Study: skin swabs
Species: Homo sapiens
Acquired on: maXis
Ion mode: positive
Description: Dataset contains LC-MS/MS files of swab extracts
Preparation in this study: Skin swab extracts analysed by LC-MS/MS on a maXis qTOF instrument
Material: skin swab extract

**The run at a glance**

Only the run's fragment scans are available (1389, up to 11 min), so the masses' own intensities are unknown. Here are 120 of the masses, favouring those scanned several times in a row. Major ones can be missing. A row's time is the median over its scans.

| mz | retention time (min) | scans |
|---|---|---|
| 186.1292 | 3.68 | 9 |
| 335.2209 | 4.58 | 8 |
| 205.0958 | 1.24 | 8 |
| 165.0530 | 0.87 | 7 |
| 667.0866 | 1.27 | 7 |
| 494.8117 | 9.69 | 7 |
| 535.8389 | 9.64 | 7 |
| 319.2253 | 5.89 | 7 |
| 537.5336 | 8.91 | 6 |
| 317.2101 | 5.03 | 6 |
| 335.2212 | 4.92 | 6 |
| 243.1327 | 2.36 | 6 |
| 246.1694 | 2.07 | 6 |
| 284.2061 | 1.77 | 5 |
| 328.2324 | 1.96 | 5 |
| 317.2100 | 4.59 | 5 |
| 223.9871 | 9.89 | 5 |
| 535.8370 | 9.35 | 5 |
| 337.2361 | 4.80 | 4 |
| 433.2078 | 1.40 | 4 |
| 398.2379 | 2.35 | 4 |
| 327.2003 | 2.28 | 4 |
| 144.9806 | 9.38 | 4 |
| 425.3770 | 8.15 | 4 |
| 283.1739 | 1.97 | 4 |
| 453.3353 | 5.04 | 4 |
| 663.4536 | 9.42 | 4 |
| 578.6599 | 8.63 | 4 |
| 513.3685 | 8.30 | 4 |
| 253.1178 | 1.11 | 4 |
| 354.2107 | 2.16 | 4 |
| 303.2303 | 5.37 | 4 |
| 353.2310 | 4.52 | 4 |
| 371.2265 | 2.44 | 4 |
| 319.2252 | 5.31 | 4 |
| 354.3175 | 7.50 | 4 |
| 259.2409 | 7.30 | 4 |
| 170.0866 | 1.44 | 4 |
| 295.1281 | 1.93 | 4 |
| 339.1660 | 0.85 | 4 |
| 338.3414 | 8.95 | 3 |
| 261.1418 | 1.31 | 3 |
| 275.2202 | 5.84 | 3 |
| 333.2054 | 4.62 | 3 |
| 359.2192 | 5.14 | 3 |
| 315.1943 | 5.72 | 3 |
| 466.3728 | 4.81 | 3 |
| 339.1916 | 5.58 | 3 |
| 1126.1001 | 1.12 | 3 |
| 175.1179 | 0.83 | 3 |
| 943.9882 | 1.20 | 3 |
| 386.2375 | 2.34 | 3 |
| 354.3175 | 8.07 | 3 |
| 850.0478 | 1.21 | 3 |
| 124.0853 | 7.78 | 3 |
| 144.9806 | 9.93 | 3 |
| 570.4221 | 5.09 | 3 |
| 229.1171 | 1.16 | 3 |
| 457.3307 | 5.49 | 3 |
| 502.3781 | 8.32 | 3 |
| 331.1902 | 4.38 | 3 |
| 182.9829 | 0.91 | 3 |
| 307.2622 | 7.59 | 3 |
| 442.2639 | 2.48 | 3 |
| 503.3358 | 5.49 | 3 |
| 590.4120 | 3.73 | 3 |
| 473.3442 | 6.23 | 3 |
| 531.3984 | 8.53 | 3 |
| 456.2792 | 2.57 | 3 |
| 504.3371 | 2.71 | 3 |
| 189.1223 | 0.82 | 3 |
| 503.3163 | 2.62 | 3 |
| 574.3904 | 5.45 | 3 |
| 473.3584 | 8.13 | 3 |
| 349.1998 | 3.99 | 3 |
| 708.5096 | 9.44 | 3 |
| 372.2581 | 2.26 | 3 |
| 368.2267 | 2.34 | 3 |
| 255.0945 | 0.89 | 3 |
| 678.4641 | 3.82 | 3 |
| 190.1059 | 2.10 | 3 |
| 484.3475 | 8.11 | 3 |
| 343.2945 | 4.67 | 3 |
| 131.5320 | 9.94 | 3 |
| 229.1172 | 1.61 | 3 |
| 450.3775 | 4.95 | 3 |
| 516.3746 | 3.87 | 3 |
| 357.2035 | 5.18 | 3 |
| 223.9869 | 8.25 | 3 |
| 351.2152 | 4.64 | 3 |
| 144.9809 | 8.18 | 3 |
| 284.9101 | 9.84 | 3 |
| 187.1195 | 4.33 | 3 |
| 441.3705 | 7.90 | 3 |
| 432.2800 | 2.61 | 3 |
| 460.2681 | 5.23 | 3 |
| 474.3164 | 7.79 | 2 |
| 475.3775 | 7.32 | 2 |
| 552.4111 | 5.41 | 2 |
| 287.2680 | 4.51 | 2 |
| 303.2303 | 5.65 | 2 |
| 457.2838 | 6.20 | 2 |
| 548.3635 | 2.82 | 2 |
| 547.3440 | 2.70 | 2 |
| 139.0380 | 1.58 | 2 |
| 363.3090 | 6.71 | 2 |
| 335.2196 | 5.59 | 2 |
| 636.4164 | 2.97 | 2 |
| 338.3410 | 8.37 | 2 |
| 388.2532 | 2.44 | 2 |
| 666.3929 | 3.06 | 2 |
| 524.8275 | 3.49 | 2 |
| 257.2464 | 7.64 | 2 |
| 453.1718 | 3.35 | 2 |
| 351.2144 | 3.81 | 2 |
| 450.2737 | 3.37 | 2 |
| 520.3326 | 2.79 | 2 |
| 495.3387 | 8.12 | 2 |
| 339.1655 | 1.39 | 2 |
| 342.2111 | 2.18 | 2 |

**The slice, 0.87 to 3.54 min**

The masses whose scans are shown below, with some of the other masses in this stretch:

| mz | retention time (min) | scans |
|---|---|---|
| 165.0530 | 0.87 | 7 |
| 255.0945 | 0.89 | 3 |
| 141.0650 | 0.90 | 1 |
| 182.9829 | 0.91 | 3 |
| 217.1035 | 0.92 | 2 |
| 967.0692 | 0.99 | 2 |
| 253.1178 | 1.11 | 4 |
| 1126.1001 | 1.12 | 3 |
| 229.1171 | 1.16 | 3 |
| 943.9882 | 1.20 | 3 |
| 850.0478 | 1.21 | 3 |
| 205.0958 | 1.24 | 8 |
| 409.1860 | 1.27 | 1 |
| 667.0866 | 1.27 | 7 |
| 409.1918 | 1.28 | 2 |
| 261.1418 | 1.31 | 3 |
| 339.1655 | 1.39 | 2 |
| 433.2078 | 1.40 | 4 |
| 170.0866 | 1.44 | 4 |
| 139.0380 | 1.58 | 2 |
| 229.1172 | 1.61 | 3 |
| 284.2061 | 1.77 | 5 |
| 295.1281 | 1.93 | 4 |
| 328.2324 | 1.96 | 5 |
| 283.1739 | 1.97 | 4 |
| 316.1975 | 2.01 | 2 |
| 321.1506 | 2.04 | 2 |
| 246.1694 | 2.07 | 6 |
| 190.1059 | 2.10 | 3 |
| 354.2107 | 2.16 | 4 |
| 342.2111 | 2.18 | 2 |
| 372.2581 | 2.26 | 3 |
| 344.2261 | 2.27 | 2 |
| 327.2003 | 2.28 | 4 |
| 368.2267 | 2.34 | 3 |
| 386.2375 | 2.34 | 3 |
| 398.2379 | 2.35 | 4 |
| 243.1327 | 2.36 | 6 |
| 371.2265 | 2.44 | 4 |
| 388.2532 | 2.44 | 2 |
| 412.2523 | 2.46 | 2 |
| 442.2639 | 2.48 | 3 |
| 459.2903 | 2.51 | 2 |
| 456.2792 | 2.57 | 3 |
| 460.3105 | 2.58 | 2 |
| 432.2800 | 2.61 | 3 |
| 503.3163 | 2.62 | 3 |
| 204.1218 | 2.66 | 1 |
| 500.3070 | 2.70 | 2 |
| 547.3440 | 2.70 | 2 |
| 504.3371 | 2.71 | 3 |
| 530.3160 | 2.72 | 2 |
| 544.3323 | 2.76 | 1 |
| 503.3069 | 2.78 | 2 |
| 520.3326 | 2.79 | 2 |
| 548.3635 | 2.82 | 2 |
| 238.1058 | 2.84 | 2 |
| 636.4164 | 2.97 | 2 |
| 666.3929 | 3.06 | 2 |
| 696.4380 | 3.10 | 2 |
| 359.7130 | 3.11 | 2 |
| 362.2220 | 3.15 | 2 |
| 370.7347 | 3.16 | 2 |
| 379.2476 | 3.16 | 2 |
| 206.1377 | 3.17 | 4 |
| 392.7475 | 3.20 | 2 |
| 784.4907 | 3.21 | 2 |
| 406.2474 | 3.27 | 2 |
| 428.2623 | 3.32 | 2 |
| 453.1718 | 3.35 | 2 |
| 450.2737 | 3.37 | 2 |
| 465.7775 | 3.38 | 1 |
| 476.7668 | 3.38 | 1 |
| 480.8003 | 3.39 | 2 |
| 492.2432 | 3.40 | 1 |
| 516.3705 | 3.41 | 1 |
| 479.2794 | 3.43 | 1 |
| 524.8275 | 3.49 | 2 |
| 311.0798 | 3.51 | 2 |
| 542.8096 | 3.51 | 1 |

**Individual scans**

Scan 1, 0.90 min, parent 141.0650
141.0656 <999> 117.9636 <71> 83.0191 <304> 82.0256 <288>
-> Tentative composition C6H9N2O2+.

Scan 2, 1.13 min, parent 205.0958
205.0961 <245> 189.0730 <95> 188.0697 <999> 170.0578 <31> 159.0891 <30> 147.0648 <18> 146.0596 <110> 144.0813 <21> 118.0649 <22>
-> [M+H]+ of Tryptophan (C11H12N2O2); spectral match. c12ccccc1[nH]cc2CC(N)C(=O)O Could also be O=C(O)CNCc1c[nH]c2ccccc12. (Organoheterocyclic compounds > Indoles and derivatives).
Peak assignments:
  205.0961 precursor
  188.0697 C11H10NO2+ loss of NH3
  146.0596 C9H8NO+ loss of C2H5NO
  144.0813 C10H10N+ loss of CH3NO2
  118.0649 C8H8N+ loss of C3H5NO2

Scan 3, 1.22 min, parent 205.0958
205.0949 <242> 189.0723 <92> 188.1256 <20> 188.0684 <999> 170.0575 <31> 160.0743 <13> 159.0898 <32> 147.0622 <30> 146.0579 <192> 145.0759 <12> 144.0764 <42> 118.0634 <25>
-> Level 2: Tryptophan | C11H12N2O2 | [M+H]+ | NC(Cc1c[nH]c2ccccc12)C(=O)O Could also be O=C(O)CNCc1c[nH]c2ccccc12. Belongs to Organoheterocyclic compounds > Indoles and derivatives.
Peak assignments:
  205.0949 precursor
  188.0684 C11H10NO2+ loss of NH3
  159.0898 C10H11N2+ loss of CH2O2
  146.0579 C9H8NO+ loss of C2H5NO
  118.0634 C8H8N+ loss of C3H5NO2

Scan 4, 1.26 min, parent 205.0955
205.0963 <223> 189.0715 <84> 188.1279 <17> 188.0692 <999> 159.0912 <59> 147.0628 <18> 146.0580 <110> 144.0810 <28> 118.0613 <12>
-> C11H12N2O2, seen as [M+H]+. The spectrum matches Tryptophan, NC(Cc1c[nH]c2ccccc12)C(=O)O (MSI level 2). Alternative with the same formula: O=C(O)CNCc1c[nH]c2ccccc12. Belongs to Indoles and derivatives.
Peak assignments:
  205.0963 precursor
  188.0692 C11H10NO2+ loss of NH3
  159.0912 C10H11N2+ loss of CH2O2
  146.0580 C9H8NO+ loss of C2H5NO
  144.0810 C10H10N+ loss of CH3NO2

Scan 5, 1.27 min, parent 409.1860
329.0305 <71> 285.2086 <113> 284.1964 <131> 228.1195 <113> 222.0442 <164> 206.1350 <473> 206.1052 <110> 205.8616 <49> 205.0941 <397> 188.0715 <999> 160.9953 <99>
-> Elutes with scan 2, and the two masses fit one molecule, C11H12N2O2, as [M+H]+ there and [2M+H]+ here. That would make the ion C22H25N4O4+.
Peak assignments:
  205.0941 C6H13N4O4+
  188.0715 C11H10NO2+

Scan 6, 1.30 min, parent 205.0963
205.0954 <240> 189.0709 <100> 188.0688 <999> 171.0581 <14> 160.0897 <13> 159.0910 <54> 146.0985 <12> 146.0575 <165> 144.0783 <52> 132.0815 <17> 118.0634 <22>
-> Level 2: Tryptophan | C11H12N2O2 | [M+H]+ | NC(Cc1c[nH]c2ccccc12)C(=O)O The spectrum does not separate it from O=C(O)CNCc1c[nH]c2ccccc12. (Indoles and derivatives).
Peak assignments:
  205.0954 precursor
  188.0688 C11H10NO2+ loss of NH3
  159.0910 C10H11N2+ loss of CH2O2
  132.0815 C9H10N+ loss of C2H3NO2
  118.0634 C8H8N+ loss of C3H5NO2

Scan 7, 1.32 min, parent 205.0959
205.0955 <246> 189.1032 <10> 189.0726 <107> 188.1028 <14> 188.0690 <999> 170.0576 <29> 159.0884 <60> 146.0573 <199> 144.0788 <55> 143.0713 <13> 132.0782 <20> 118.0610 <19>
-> Putatively Tryptophan (C11H12N2O2, [M+H]+): NC(Cc1c[nH]c2ccccc12)C(=O)O Alternative with the same formula: O=C(O)CNCc1c[nH]c2ccccc12. Belongs to Organoheterocyclic compounds / Indoles and derivatives.
Peak assignments:
  205.0955 precursor
  188.0690 C11H10NO2+ loss of NH3
  144.0788 C10H10N+ loss of CH3NO2

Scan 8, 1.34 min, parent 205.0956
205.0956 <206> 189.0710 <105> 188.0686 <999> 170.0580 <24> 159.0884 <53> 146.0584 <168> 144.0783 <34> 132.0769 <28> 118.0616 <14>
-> [M+H]+ of Tryptophan (C11H12N2O2); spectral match. c1cccc2c(CC(N)C(=O)O)c[nH]c12 The spectrum does not separate it from O=C(O)CNCc1c[nH]c2ccccc12. Belongs to Organoheterocyclic compounds > Indoles and derivatives.
Peak assignments:
  205.0956 precursor
  188.0686 C11H10NO2+ loss of NH3
  170.0580 C11H8NO+ loss of H2O + NH3
  146.0584 C9H8NO+ loss of C2H5NO

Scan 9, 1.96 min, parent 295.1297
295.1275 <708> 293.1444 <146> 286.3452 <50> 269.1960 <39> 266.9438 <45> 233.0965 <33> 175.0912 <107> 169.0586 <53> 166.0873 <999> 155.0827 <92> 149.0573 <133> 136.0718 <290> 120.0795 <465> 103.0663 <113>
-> Glutamylphenylalanine, NC(CCC(=O)NC(Cc1ccccc1)C(=O)O)C(=O)O or a close isomer (C14H18N2O5, [M+H]+). Estimated probability 0.93. Class: Carboxylic acids and derivatives.
Peak assignments:
  295.1275 precursor
  169.0586 C7H9N2O3+
  166.0873 C9H12NO2+
  155.0827 C7H11N2O2+
  149.0573 C4H9N2O4+
  120.0795 C8H10N+
Structure candidates for C14H18N2O5 [M+H]+, most likely first:
  Glutamylphenylalanine, NC(CCC(=O)NC(Cc1ccccc1)C(=O)O)C(=O)O 0.43
  4-amino-4-[(1-carboxy-2-phenylethyl)carbamoyl]butanoic acid, NC(CCC(=O)O)C(=O)NC(Cc1ccccc1)C(=O)O 0.05
  something else 0.52

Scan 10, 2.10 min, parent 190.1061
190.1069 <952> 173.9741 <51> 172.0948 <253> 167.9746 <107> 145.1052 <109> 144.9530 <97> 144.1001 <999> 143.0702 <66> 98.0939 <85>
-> Composition C8H16NO4+; not identified further. Estimated probability 1.00. Class: Carboxylic acids and derivatives.
Peak assignments:
  190.1069 precursor
  172.0948 C8H14NO3+ loss of H2O
  144.1001 C7H14NO2+ loss of CH2O2
  143.0702 C7H11O3+ loss of CH5NO

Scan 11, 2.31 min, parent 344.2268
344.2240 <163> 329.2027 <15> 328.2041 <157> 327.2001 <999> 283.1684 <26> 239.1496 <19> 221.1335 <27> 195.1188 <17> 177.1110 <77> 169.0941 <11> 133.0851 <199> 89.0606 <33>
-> Best structure, with high confidence: heptaethylene glycol, OCCOCCOCCOCCOCCOCCOCCO (C14H30O8, [M+NH4]+). Estimated probability 0.97. Class: Organooxygen compounds.
Peak assignments:
  344.2240 precursor
  327.2001 C14H31O8+ loss of NH3
  177.1110 C8H17O4+
  133.0851 C6H13O3+
Structure candidates for C14H30O8 [M+NH4]+, most likely first:
  heptaethylene glycol, OCCOCCOCCOCCOCCOCCOCCO 0.97
  something else 0.03

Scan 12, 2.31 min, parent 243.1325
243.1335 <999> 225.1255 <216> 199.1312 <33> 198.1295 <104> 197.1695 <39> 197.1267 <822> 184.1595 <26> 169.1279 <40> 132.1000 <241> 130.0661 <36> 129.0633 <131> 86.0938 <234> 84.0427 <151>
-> Ion C11H19N2O4+, likely [M+H]+ of C11H18N2O4; structure open. Estimated probability 0.82. Class: Carboxylic acids and derivatives.
Peak assignments:
  243.1335 precursor
  225.1255 C11H17N2O3+ loss of H2O
  197.1267 C10H17N2O2+ loss of CH2O2
  132.1000 C6H14NO2+
  84.0427 C4H6NO+
Structure candidates for C11H18N2O4 [M+H]+, most likely first:
  3-(5-butan-2-yl-3,6-dioxopiperazin-2-yl)propanoic acid, CCC(C)C1NC(=O)C(CCC(=O)O)NC1=O 0.07
  PyroglutamylIsoleucine, CCC(C)C(NC(=O)C1CCC(=O)N1)C(=O)O 0.06
  Pyroglutamylleucine, CC(C)CC(NC(=O)C1CCC(=O)N1)C(=O)O 0.05
  something else 0.82

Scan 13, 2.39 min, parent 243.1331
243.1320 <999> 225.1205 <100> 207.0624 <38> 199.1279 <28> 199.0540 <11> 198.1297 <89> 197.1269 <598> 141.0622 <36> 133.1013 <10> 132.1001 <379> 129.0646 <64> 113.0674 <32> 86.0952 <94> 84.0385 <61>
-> Composition C11H19N2O4+; not identified further. Estimated probability 1.00. Class: Carboxylic acids and derivatives.
Peak assignments:
  243.1320 precursor
  225.1205 C11H17N2O3+ loss of H2O
  197.1269 C10H17N2O2+ loss of CH2O2
  132.1001 C6H14NO2+
  129.0646 C5H9N2O2+
  86.0952 C5H12N+

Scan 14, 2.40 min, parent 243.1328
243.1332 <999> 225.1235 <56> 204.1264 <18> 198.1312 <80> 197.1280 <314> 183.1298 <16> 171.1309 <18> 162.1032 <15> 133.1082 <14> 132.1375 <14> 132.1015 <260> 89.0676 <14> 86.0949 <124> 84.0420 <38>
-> Composition C11H19N2O4+; not identified further. Estimated probability 1.00. Class: Carboxylic acids and derivatives.
Peak assignments:
  243.1332 precursor
  225.1235 C11H17N2O3+ loss of H2O
  197.1280 C10H17N2O2+ loss of CH2O2
  132.1015 C6H14NO2+
  86.0949 C5H12N+

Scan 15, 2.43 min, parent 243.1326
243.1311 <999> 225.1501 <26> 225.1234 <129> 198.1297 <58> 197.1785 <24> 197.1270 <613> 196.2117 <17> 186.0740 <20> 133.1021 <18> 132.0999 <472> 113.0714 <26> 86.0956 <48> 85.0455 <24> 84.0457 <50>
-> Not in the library, but it fragments like PyroGlu-Pro (O=C1CCC(C(=O)N2CCCC2C(=O)O)N1) offset by +16.0313 = +CH4. Ion C11H19N2O4+, neutral C11H18N2O4. The formula is firmer than the structure.
Peak assignments:
  243.1311 precursor
  225.1234 C11H17N2O3+ loss of H2O
  197.1270 C10H17N2O2+ loss of CH2O2
  132.0999 C6H14NO2+
  86.0956 C5H12N+
  84.0457 C4H6NO+

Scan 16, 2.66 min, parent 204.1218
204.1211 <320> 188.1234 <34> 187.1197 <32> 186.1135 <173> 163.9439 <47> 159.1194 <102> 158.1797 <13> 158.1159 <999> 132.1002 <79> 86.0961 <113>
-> Composition C9H18NO4+; not identified further. Estimated probability 0.92. Class: Carboxylic acids and derivatives.
Peak assignments:
  204.1211 precursor
  186.1135 C9H16NO3+ loss of H2O
  158.1159 C8H16NO2+ loss of CH2O2
  132.1002 C6H14NO2+ loss of C3H4O2
  86.0961 C5H12N+

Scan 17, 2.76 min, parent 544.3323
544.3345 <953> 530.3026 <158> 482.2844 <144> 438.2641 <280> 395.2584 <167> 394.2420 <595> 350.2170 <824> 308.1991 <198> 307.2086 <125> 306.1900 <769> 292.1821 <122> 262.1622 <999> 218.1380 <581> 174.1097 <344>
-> Composition C24H50NO12+; not identified further. Another ion of the same compound would help confirm this. Estimated probability 0.95.
Peak assignments:
  544.3345 precursor
  438.2641 C20H40NO9+
  394.2420 C18H36NO8+
  350.2170 C16H32NO7+
  307.2086 C15H31O6+
  306.1900 C14H28NO6+
  262.1622 C12H24NO5+
  218.1380 C10H20NO4+

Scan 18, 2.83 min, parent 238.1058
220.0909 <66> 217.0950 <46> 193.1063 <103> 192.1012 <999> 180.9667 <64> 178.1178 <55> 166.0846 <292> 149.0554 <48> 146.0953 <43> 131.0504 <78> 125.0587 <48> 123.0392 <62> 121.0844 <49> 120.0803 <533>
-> Tentatively N-lactoyl-phenylalanine, CC(O)C(=O)NC(Cc1ccccc1)C(=O)O (C12H15NO4, [M+H]+). Estimated probability 0.59. Class: Carboxylic acids and derivatives.
Peak assignments:
  192.1012 C11H14NO2+ loss of CH2O2
  166.0846 C9H12NO2+ loss of C3H4O2
  146.0953 C10H12N+ loss of C2H4O4
  131.0504 C9H7O+
  125.0587 C7H9O2+
  120.0803 C8H10N+
Structure candidates for C12H15NO4 [M+H]+, most likely first:
  N-lactoyl-phenylalanine, CC(O)C(=O)NC(Cc1ccccc1)C(=O)O 0.59
  3-hydroxypropionyl phenylalanine, O=C(CCO)NC(Cc1ccccc1)C(=O)O 0.07
  something else 0.34

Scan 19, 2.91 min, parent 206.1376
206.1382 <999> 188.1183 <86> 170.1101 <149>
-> Composition C9H20NO4+; not identified further. A better scan would help confirm this.

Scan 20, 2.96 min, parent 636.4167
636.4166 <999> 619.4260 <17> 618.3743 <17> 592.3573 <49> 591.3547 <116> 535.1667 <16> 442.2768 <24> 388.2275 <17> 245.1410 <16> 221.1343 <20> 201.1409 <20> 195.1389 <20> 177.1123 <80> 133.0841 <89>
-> Losses from the precursor: C2H7N to 591.3547.

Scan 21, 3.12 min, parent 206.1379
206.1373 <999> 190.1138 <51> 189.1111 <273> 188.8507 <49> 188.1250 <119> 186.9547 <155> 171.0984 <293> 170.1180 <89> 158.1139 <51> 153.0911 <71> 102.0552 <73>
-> Composition C9H20NO4+; not identified further. A better scan would help confirm this.

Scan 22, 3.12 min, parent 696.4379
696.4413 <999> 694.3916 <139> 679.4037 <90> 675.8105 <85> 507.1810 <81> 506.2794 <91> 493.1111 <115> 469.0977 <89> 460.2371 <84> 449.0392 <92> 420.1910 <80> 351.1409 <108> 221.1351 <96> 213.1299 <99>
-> Tentative composition C30H66NO16+. A better scan would help confirm this.

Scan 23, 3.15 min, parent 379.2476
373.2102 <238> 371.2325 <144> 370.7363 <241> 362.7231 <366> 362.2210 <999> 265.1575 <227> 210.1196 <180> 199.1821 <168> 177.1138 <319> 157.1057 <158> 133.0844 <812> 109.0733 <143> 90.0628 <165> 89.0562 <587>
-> Losses from the precursor: NH3 to 362.2210, C6H12O6 to 199.1821.

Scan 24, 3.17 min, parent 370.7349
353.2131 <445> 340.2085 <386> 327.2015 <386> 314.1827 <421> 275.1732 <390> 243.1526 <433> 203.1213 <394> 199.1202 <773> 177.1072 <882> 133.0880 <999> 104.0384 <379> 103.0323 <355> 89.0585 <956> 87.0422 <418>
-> By mass alone: 89.0585 C4H9O2+, 87.0422 C4H7O2+. Possible markers: 89.0585 (polyethylene glycol unit).

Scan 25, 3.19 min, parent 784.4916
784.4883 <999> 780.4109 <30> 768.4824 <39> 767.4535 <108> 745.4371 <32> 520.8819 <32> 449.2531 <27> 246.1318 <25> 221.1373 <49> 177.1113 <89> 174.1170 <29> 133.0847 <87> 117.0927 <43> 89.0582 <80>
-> Tentative composition C34H74NO18+.

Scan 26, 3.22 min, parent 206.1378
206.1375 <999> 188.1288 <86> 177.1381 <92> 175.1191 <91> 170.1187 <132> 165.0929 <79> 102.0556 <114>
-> Ion C9H20NO4+, likely [M+H]+ of C9H19NO4; structure open. Estimated probability 0.92.
Peak assignments:
  206.1375 precursor
  188.1288 C9H18NO3+ loss of H2O
  170.1187 C9H16NO2+ loss of 2 H2O
  102.0556 C4H8NO2+
Structure candidates for C9H19NO4 [M+H]+, most likely first:
  Dexpanthenol, CC(C)(CO)C(O)C(=O)NCCCO 0.08
  CC(NCCCCCC(=O)O)C(O)O 0.07
  CCCC(O)C1NC(CO)C(O)C1O 0.06
  6-(2,3-dihydroxypropylamino)hexanoic acid, O=C(O)CCCCCNCC(O)CO 0.03
  something else 0.76

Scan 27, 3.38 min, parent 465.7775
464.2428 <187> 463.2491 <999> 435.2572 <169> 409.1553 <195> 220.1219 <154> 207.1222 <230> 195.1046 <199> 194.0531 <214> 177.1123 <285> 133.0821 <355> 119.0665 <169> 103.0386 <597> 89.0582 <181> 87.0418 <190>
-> By mass alone: 103.0386 C4H7O3+, 89.0582 C4H9O2+. Possible markers: 89.0582 (polyethylene glycol unit).

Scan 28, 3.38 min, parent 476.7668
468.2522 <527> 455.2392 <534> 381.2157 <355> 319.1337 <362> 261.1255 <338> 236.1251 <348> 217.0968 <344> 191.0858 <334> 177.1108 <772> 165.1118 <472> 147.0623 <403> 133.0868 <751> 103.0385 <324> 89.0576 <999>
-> By mass alone: 103.0385 C4H7O3+.

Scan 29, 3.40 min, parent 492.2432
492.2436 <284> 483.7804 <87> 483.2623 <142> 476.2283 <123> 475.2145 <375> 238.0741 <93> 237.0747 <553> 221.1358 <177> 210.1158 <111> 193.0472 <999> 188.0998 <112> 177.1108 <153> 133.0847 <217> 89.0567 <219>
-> Ion C22H38NO11+, likely [M+NH4]+ of C22H34O11; structure open. Estimated probability 0.91. Class: Benzene and substituted derivatives.
Peak assignments:
  492.2436 precursor
  475.2145 C22H35O11+ loss of NH3
  237.0747 C12H13O5+
  221.1358 C10H21O5+
  193.0472 C10H9O4+
  177.1108 C8H17O4+
  133.0847 C6H13O3+

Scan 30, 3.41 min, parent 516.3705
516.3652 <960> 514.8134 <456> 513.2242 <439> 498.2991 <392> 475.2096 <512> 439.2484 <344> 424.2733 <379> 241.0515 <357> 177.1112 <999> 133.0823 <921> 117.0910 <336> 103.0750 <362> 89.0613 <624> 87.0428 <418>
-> By mass alone: 89.0613 C4H9O2+, 87.0428 C4H7O2+. Possible markers: 89.0613 (polyethylene glycol unit).

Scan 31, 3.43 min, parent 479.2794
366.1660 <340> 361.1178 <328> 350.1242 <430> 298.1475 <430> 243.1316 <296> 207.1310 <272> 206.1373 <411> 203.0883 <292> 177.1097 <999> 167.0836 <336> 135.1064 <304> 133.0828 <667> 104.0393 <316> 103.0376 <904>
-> By mass alone: 103.0376 C4H7O3+.

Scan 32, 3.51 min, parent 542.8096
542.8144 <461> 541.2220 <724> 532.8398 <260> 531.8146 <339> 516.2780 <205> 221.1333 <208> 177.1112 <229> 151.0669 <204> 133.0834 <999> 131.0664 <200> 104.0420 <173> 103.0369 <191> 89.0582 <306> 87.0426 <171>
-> By mass alone: 89.0582 C4H9O2+, 87.0426 C4H7O2+. Possible markers: 89.0582 (polyethylene glycol unit).

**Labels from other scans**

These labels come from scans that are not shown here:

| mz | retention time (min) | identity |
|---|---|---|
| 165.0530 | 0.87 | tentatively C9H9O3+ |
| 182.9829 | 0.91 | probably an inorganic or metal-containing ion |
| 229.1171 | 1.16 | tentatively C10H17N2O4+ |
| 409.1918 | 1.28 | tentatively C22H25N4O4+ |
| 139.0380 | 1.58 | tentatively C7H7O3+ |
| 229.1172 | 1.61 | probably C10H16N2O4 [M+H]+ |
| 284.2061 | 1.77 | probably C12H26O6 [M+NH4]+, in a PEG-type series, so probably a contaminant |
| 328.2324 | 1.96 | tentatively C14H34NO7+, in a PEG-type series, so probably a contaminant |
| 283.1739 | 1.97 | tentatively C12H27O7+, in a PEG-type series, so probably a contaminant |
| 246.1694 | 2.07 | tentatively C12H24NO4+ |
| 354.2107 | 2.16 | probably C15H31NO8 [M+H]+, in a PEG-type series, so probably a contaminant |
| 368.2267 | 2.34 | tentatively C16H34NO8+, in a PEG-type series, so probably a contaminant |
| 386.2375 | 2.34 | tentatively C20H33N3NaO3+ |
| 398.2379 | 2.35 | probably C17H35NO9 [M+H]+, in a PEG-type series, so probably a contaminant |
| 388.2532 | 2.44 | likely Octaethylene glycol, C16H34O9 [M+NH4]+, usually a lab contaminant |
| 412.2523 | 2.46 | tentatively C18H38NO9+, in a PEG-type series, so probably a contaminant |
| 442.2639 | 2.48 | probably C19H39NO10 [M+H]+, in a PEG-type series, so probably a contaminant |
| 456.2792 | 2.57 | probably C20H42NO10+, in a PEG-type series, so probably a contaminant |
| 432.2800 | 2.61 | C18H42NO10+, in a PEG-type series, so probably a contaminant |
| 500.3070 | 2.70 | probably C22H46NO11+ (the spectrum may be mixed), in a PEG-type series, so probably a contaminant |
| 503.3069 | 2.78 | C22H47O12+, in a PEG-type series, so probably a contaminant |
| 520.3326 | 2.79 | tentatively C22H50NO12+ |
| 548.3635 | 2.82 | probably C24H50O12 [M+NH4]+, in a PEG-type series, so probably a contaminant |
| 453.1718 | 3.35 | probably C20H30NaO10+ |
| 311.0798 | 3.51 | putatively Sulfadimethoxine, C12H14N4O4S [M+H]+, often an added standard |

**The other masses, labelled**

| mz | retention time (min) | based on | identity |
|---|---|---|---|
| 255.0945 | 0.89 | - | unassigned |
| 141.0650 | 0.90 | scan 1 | tentatively C6H9N2O2+ |
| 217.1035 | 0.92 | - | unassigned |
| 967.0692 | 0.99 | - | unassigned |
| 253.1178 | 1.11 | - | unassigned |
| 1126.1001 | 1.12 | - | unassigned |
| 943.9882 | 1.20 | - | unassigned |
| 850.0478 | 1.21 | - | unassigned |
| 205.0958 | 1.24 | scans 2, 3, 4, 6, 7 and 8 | putatively Tryptophan or an isomer, C11H12N2O2 [M+H]+ |
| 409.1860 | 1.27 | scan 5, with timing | probably [2M+H]+ of the molecule that gives 205.0958 (putatively Tryptophan or an isomer) |
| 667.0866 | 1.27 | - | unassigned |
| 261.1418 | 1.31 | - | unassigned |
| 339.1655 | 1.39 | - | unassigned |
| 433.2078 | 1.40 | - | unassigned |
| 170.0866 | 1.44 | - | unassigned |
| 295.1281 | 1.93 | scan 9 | Glutamylphenylalanine or an isomer, C14H18N2O5 [M+H]+ |
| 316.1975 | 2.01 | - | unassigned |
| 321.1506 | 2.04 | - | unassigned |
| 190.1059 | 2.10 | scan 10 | C8H16NO4+ |
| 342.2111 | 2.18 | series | probably a PEG-type polymer or detergent, in a series 44.026 Da apart in neutral mass |
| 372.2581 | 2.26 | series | probably a PEG-type polymer or detergent, in a series 44.026 Da apart in neutral mass |
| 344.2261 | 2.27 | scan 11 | heptaethylene glycol, C14H30O8 [M+NH4]+, usually a lab contaminant |
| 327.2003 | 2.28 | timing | probably [M+H]+ of the molecule that gives 344.2261 (heptaethylene glycol), usually a lab contaminant |
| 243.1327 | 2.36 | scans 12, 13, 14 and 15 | probably C11H18N2O4 [M+H]+ |
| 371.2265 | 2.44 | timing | probably [M+H]+ of the molecule that gives 388.2532 (likely Octaethylene glycol), usually a lab contaminant |
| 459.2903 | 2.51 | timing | probably [M+NH4]+ of the molecule that gives 442.2639 (C19H39NO10), in a PEG-type series, so probably a contaminant |
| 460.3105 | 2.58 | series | probably a PEG-type polymer or detergent, in a series 44.026 Da apart in neutral mass |
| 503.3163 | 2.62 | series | probably a PEG-type polymer or detergent, in a series 44.026 Da apart in neutral mass |
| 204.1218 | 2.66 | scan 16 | C9H18NO4+ |
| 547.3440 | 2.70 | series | probably a PEG-type polymer or detergent, in a series 44.026 Da apart in neutral mass |
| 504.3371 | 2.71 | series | probably a PEG-type polymer or detergent, in a series 44.026 Da apart in neutral mass |
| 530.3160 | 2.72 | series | probably a PEG-type polymer or detergent, in a series 44.026 Da apart in neutral mass |
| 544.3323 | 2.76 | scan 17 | probably C24H50NO12+, in a PEG-type series, so probably a contaminant |
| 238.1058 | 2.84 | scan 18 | tentatively N-lactoyl-phenylalanine, C12H15NO4 [M+H]+ |
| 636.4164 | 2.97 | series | probably a PEG-type polymer or detergent, in a series 44.026 Da apart in neutral mass |
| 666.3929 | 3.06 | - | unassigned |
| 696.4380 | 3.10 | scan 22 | tentatively C30H66NO16+ |
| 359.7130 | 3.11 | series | probably a PEG-type polymer or detergent, in a series 44.026 Da apart in neutral mass |
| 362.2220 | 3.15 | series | probably a PEG-type polymer or detergent, in a series 44.026 Da apart in neutral mass |
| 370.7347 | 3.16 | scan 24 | unassigned |
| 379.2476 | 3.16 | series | probably a PEG-type polymer or detergent, in a series 44.026 Da apart in neutral mass |
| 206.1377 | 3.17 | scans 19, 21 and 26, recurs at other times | probably C9H19NO4 [M+H]+ (perhaps background, or a peak's tail) |
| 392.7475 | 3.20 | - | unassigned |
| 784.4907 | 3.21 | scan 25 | tentatively C34H74NO18+ |
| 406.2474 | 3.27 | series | probably a PEG-type polymer or detergent, in a series 44.026 Da apart in neutral mass |
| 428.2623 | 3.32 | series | probably a PEG-type polymer or detergent, in a series 44.026 Da apart in neutral mass |
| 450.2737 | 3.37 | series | probably a PEG-type polymer or detergent, in a series 44.026 Da apart in neutral mass |
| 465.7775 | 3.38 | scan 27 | unassigned |
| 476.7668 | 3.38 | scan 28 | unassigned |
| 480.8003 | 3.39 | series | probably a PEG-type polymer or detergent, in a series 44.026 Da apart in neutral mass |
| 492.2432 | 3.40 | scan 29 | probably C22H34O11 [M+NH4]+ |
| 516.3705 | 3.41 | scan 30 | unassigned |
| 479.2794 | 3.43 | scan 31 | unassigned |
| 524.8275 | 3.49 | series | probably a PEG-type polymer or detergent, in a series 44.026 Da apart in neutral mass |
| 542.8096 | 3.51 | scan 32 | unassigned |

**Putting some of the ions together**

- At 1.24 min, 2 masses probably come from one molecule, putatively Tryptophan or an isomer (C11H12N2O2): 205.0958 [M+H]+ and 409.1860 [2M+H]+.
- At 2.27 min, 2 masses probably come from one molecule, heptaethylene glycol (C14H30O8), usually a lab contaminant: 344.2261 [M+NH4]+ and 327.2003 [M+H]+.
- At 2.44 min, 2 masses probably come from one molecule, likely Octaethylene glycol (C16H34O9), usually a lab contaminant: 388.2532 [M+NH4]+ and 371.2265 [M+H]+.
- At 2.48 min, 2 masses probably come from one molecule, C19H39NO10, in a PEG-type series, so probably a contaminant: 442.2639 [M+H]+ and 459.2903 [M+NH4]+.